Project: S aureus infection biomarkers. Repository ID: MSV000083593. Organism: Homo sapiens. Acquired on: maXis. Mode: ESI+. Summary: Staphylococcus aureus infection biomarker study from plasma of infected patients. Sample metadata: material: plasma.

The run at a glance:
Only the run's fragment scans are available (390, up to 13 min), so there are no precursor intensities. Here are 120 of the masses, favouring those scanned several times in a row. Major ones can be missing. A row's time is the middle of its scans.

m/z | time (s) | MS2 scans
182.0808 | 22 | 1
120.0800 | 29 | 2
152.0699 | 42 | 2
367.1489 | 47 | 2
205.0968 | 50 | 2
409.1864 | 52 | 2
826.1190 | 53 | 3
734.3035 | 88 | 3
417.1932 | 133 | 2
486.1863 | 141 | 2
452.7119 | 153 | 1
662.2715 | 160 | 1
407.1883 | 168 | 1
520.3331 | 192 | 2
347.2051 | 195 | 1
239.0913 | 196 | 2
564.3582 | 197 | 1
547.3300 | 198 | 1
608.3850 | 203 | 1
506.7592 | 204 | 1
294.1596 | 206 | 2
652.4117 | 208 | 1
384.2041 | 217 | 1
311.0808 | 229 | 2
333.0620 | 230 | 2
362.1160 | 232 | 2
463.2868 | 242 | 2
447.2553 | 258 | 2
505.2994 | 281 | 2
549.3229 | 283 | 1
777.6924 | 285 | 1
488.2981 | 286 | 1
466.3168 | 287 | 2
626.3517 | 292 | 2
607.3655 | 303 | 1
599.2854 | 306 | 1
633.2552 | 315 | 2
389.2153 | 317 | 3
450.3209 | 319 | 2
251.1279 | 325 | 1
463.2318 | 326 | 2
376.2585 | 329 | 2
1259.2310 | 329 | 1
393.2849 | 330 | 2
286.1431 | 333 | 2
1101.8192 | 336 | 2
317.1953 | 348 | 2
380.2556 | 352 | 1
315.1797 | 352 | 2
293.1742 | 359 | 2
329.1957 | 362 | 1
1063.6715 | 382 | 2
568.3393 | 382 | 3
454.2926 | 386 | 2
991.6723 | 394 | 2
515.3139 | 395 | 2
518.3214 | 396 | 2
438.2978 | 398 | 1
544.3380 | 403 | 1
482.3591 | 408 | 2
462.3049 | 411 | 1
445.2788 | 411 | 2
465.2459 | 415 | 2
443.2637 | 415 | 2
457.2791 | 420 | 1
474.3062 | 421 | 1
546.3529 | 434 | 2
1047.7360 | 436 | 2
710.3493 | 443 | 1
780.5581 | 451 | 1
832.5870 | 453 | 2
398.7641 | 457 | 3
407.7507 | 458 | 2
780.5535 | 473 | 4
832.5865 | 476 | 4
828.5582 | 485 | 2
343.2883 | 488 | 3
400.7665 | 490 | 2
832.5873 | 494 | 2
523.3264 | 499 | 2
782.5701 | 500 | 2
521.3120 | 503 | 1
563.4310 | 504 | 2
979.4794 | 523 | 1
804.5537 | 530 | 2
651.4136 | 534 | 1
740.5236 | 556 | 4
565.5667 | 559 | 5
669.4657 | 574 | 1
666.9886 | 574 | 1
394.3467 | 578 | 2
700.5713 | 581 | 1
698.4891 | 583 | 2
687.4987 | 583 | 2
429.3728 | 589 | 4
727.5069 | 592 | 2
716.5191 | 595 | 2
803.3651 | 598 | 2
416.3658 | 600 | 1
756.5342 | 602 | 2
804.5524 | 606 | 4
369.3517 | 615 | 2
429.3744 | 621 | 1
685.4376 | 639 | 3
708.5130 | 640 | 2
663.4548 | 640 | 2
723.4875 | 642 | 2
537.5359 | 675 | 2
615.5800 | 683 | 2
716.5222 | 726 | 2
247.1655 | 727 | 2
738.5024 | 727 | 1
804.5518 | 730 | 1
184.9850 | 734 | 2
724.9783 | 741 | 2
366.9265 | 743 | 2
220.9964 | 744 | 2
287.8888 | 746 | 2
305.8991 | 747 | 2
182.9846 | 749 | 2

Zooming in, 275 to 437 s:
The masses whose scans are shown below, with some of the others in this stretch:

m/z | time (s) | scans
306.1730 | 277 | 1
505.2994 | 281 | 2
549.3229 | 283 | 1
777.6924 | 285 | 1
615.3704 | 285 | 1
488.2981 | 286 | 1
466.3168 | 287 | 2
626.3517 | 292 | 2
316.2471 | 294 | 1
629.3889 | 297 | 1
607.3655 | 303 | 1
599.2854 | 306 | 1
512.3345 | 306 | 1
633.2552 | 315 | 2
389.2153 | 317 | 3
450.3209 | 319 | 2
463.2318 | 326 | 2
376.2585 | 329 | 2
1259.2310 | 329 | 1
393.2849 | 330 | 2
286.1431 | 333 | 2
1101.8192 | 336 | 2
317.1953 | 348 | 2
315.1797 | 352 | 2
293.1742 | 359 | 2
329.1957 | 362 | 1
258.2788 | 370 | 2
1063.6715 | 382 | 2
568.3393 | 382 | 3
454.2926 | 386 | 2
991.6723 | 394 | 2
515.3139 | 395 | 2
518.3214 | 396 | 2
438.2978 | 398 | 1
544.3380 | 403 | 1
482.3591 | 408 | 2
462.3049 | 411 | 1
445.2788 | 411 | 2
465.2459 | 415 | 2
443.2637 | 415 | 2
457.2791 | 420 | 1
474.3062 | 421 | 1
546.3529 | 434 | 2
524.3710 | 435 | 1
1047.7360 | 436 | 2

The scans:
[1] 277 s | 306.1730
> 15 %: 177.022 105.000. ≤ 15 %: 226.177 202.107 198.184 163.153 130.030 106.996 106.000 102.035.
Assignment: Formula candidates: C14H28NO4S+, score 0.38.

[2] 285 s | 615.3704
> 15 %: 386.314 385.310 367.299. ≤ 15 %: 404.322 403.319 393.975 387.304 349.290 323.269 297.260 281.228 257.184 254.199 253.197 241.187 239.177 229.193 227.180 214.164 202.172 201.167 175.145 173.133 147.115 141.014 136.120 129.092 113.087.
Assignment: C32H55O11+; most likely C32H54O11 as [M+H]+. No structure assigned. Confidence 0.90. Likely class: Steroids and steroid derivatives.
Peak formulas, by exact mass:
- 173.133: C13H17+
- 229.193: C17H25+
- 239.177: C18H23+
- 385.310: C26H41O2+
- 387.304: C29H39+
- 403.319: C26H43O3+

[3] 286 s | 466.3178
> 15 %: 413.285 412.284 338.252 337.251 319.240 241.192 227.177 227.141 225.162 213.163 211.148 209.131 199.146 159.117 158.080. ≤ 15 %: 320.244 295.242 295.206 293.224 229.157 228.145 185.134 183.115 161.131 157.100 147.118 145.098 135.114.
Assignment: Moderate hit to glycocholic acid, CC(CCC(=O)NCC(=O)O)C1CCC2C3C(O)CC4CC(O)CCC4(C)C3CC(O)C12C; C26H43NO6 as [M+H]+. The formula is firmer than the structure. (Steroids and steroid derivatives).
Peak formulas, by exact mass:
- 157.100: C12H13+
- 158.080: C7H12NO3+
- 159.117: C12H15+
- 161.131: C12H17+
- 183.115: C14H15+
- 209.131: C16H17+
- 211.148: C16H19+
- 213.163: C16H21+
- 225.162: C17H21+
- 227.141: C16H19O+
- 229.157: C16H21O+
- 319.240: C24H31+
- 337.251: C24H33O+
- 412.284: C26H38NO3+ loss of 3 H2O

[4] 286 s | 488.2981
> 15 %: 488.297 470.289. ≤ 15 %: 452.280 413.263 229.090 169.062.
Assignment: Elutes with scan 3, and together they fit one molecule, C26H43NO6, as [M+H]+ there and [M+Na]+ here. That would make the ion C26H43NNaO6+.
Ranked candidates for C26H43NO6 [M+Na]+:
- 11% CC(CCC(=O)NCC(=O)O)C1CCC2C3CC(O)C4CC(O)CCC4(C)C3CC(O)C12C
- 6% CC(CCC(=O)NCC(=O)O)C1CCC2C3(O)CCC4CC(O)CCC4(C)C3CC(O)C12C
- 6% glycocholic acid, CC(CCC(=O)NCC(=O)O)C1CCC2C3C(O)CC4CC(O)CCC4(C)C3CC(O)C12C
- 6% glycohyocholic acid, CC(CCC(=O)NCC(=O)O)C1CCC2C3C(O)C(O)C4CC(O)CCC4(C)C3CCC12C
- 71% something else
Peak formulas, by exact mass:
- 169.062: C10H10NaO+
- 413.263: C24H38NaO4+ loss of C2H5NO2
- 470.289: C26H41NNaO5+ loss of H2O
- 488.297: C26H43NNaO6+ precursor

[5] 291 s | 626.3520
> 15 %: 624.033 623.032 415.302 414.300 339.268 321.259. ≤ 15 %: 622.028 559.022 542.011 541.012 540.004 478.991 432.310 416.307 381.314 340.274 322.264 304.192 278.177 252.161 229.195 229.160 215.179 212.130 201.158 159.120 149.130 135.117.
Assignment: C32H52NO11+; most likely C32H51NO11 as [M+H]+. No structure assigned.

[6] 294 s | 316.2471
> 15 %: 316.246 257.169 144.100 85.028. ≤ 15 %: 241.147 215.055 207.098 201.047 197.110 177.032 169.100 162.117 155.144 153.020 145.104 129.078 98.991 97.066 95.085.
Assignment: Ion formula C17H34NO4+; adduct and structure open. Confidence 0.97. Likely class: Fatty Acyls. A better scan would help confirm this.
Peak formulas, by exact mass:
- 85.028: C4H5O2+
- 95.085: C7H11+
- 169.100: C13H13+
- 316.246: C17H34NO4+ precursor

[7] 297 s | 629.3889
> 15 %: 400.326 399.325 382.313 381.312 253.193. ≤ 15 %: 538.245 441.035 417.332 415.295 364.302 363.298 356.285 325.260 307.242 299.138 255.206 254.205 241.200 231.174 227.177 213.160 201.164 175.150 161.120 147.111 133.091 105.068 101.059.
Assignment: Ion formula C33H57O11+; adduct and structure open. A better scan would help confirm this. Some main peaks are unassigned, so the spectrum may be mixed.

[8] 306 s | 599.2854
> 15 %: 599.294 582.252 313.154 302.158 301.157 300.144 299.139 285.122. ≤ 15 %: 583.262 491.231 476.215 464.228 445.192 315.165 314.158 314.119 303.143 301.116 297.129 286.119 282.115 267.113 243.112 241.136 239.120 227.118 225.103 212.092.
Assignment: [M+H]+ of C34H38N4O6; a weak lead is C=CC1=C(C)C(=Cc2[nH]c(Cc3[nH]c(C=C4NC(=O)C(C)=C4C=C)c(C)c3CCC(=O)O)c(CCC(=O)OC)c2C)NC1=O or something close to it. Confidence 0.51. Likely class: Tetrapyrroles and derivatives.
Ranked candidates for C34H38N4O6 [M+H]+:
- 10% C=CC1=C(C)C(=Cc2[nH]c(Cc3[nH]c(C=C4NC(=O)C(C)=C4C=C)c(C)c3CCC(=O)O)c(CCC(=O)OC)c2C)NC1=O
- 4% C=CC1=C(C)C(=O)NC1=Cc1[nH]c(Cc2[nH]c(C=C3NC(=O)C(C)=C3C=C)c(C)c2CCC(=O)OC)c(CCC(=O)O)c1C
- 86% something else
Peak formulas, by exact mass:
- 212.092: C10H14NO4+
- 227.118: C14H15N2O+
- 243.112: C14H15N2O2+
- 282.115: C20H14N2+•
- 285.122: C16H17N2O3+
- 299.139: C17H19N2O3+
- 301.116: C16H17N2O4+
- 301.157: C22H21O+
- 303.143: C15H19N4O3+
- 313.154: C18H21N2O3+
- 315.165: C13H23N4O5+
- 476.215: C27H30N3O5+ loss of C7H9NO
- 491.231: C32H31N2O3+ loss of C2H8N2O3

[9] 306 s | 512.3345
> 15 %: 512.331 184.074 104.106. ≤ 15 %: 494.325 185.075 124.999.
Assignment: A weak lead: LPC 16:0;O, C24H50NO8P, [M+H]+. Confidence 0.98.
Peak formulas, by exact mass:
- 104.106: C5H14NO+
- 124.999: C2H6O4P+
- 184.074: C5H15NO4P+
- 494.325: C24H49NO7P+ loss of H2O
- 512.331: C24H51NO8P+ precursor

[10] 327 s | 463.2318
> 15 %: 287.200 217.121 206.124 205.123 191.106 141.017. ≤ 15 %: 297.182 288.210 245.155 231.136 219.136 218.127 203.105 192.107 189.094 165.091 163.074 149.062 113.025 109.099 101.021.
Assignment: Ion formula C25H35O8+; adduct and structure open. Confidence 0.98.
Peak formulas, by exact mass:
- 141.017: C6H5O4+
- 163.074: C10H11O2+
- 165.091: C10H13O2+
- 191.106: C12H15O2+
- 203.105: C13H15O2+
- 205.123: C13H17O2+
- 217.121: C14H17O2+
- 219.136: C14H19O2+
- 231.136: C15H19O2+
- 287.200: C19H27O2+ loss of C6H8O6
- 297.182: C20H25O2+ loss of C5H10O6

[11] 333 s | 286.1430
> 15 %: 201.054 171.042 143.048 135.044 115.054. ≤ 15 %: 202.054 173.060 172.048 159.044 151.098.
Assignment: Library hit: Piperine; C17H19NO3; [M+H]+; C(=CC=CC(=O)N1CCCCC1)c1ccc2c(c1)OCO2. Stereochemistry is not determined. (Alkaloids and derivatives).
Peak formulas, by exact mass:
- 115.054: C9H7+ loss of C8H13NO3
- 135.044: C8H7O2+ loss of C9H13NO
- 143.048: C10H7O+ loss of C7H13NO2
- 159.044: C10H7O2+ loss of C7H13NO
- 171.042: C11H7O2+ loss of C6H13NO
- 173.060: C11H9O2+ (piece *C=CC=Cc1ccc2c(c1)OCO2)
- 201.054: C12H9O3+ (piece *C(=O)C=CC=Cc1ccc2c(c1)OCO2)

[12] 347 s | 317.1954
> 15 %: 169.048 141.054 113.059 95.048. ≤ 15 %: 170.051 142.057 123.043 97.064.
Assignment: C16H29O6+; most likely C16H28O6 as [M+H]+. No structure assigned. Confidence 0.98.
Peak formulas, by exact mass:
- 95.048: C6H7O+
- 97.064: C6H9O+
- 113.059: C6H9O2+
- 123.043: C7H7O2+
- 141.054: C7H9O3+ loss of C9H20O3
- 169.048: C8H9O4+

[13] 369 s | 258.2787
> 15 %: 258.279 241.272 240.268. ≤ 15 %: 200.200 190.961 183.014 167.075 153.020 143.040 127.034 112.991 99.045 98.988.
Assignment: Ion formula C16H36NO+; adduct and structure open. Confidence 0.91.
Peak formulas, by exact mass:
- 200.200: C12H26NO+ loss of C4H10
- 240.268: C16H34N+ loss of H2O
- 258.279: C16H36NO+ precursor

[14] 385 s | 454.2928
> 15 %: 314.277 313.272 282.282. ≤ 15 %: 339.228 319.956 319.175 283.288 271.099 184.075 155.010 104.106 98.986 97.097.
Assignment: Ion formula C21H45NO7P+; adduct and structure open. Confidence 1.00. Likely class: Glycerophospholipids.
Peak formulas, by exact mass:
- 104.106: C5H14NO+
- 155.010: C3H8O5P+
- 184.075: C12H10NO+
- 313.272: C19H37O3+ loss of C2H8NO4P
- 339.228: C16H36O5P+ loss of C5H9NO2

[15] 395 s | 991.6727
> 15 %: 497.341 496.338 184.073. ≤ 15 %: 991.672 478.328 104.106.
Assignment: Ion formula C48H101N2O14P2+; adduct and structure open. Confidence 0.98. Likely class: Glycerophospholipids.
Peak formulas, by exact mass:
- 104.106: C5H14NO+
- 184.073: C5H15NO4P+
- 991.672: C48H101N2O14P2+ precursor

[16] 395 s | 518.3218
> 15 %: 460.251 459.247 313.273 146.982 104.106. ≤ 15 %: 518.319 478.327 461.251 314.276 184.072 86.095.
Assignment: Tentative: LPC 16:0 (C24H50NO7P, [M+Na]+). The spectrum gives chain length, not branching or attachment site. Compound class: lysophosphatidylcholine.
Peak formulas, by exact mass:
- 86.095: C5H12N+
- 104.106: C5H14NO+
- 146.982: C2H5NaO4P+
- 313.273: C19H37O3+
- 459.247: C21H41NaO7P+ loss of C3H9N
- 518.319: C24H50NNaO7P+ precursor

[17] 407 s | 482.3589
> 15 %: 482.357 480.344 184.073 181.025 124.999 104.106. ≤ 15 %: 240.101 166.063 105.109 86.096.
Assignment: Tentative: LPC O-16:0 (C24H52NO6P, [M+H]+).
Peak formulas, by exact mass:
- 104.106: C5H14NO+
- 124.999: C2H6O4P+
- 181.025: C5H10O5P+
- 184.073: C5H15NO4P+
- 482.357: C24H53NO6P+ precursor

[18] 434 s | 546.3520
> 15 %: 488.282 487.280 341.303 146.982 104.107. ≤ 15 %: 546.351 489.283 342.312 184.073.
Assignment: Level 3: C26H54NO7P | [M+Na]+ | LPC 18:0 or isomer. Branching and the place of the chain on the backbone are not determined.
Peak formulas, by exact mass:
- 104.107: C5H14NO+
- 146.982: C2H5NaO4P+
- 341.303: C21H41O3+
- 487.280: C23H45NaO7P+ loss of C3H9N
- 546.351: C26H54NNaO7P+ precursor

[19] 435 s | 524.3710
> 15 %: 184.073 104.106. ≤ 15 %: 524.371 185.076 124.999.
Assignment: Elutes with scan 18, and together they fit one molecule, C26H54NO7P, as [M+Na]+ there and [M+H]+ here. Level 3: LPC 18:0 | C26H54NO7P | [M+H]+. Branching and the place of the chain on the backbone are not determined.
Peak formulas, by exact mass:
- 104.106: C5H14NO+
- 124.999: C2H6O4P+
- 184.073: C5H15NO4P+
- 524.371: C26H55NO7P+ precursor

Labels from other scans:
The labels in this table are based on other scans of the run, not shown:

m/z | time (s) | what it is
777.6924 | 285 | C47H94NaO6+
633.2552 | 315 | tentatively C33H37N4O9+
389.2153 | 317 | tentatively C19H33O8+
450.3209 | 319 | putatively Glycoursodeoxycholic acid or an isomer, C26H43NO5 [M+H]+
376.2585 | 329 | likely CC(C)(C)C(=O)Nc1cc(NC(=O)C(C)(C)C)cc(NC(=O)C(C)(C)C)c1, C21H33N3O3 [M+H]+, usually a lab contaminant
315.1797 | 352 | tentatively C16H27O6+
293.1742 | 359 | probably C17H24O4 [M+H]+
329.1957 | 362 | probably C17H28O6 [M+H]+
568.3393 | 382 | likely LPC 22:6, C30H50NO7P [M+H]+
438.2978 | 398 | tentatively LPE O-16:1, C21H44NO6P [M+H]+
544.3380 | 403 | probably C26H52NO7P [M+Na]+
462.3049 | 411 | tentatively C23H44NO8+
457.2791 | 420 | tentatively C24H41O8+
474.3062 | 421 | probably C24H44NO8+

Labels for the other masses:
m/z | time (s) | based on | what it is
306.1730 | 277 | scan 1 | unassigned
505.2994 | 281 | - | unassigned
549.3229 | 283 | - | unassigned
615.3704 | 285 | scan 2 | probably C32H54O11 [M+H]+
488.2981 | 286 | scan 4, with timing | probably [M+Na]+ of the molecule that gives 466.3168 (tentatively glycocholic acid or an isomer)
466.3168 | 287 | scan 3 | tentatively glycocholic acid or an isomer, C26H43NO6 [M+H]+
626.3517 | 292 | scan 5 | probably C32H51NO11 [M+H]+
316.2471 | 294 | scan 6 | probably C17H34NO4+
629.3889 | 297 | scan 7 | probably C33H57O11+ (the spectrum may be mixed)
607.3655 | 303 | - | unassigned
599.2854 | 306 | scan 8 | tentatively C=CC1=C(C)C(=Cc2[nH]c(Cc3[nH]c(C=C4NC(=O)C(C)=C4C=C)c(C)c3CCC(=O)O)c(CCC(=O)OC)c2C)NC1=O or an isomer, C34H38N4O6 [M+H]+
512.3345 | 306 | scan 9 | tentatively LPC 16:0;O, C24H50NO8P [M+H]+
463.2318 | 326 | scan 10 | C25H35O8+
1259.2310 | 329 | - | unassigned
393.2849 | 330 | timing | probably [M+NH4]+ of the molecule that gives 376.2585 (C21H33N3O3), usually a lab contaminant
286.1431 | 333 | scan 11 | putatively Piperine, C17H19NO3 [M+H]+
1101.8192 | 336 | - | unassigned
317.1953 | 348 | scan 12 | probably C16H28O6 [M+H]+
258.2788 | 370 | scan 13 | C16H36NO+
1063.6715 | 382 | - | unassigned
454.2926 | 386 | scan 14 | C21H45NO7P+
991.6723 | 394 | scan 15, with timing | probably [2M+H]+ of the molecule that gives 518.3214 (tentatively LPC 16:0 or an isomer)
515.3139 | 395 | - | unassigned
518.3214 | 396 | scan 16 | tentatively LPC 16:0 or an isomer, C24H50NO7P [M+Na]+
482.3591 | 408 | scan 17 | tentatively LPC O-16:0 or an isomer, C24H52NO6P [M+H]+
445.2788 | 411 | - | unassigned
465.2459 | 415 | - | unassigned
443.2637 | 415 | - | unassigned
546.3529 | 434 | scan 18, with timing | probably [M+Na]+ of the molecule that gives 524.3710 (LPC 18:0)
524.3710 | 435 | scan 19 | LPC 18:0, C26H54NO7P [M+H]+
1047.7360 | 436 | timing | probably [2M+H]+ of the molecule that gives 524.3710 (LPC 18:0)

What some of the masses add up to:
- At 287 s, 2 masses probably come from one molecule, tentatively glycocholic acid or an isomer (C26H43NO6): 466.3168 [M+H]+ and 488.2981 [M+Na]+.
- At 329 s, 2 masses probably come from one molecule, likely CC(C)(C)C(=O)Nc1cc(NC(=O)C(C)(C)C)cc(NC(=O)C(C)(C)C)c1 (C21H33N3O3), usually a lab contaminant: 376.2585 [M+H]+ and 393.2849 [M+NH4]+.
- At 396 s, 2 masses probably come from one molecule, tentatively LPC 16:0 or an isomer (C24H50NO7P): 518.3214 [M+Na]+ and 991.6723 [2M+H]+.
- At 435 s, 3 masses probably come from one molecule, LPC 18:0 (C26H54NO7P): 524.3710 [M+H]+, 546.3529 [M+Na]+ and 1047.7360 [2M+H]+.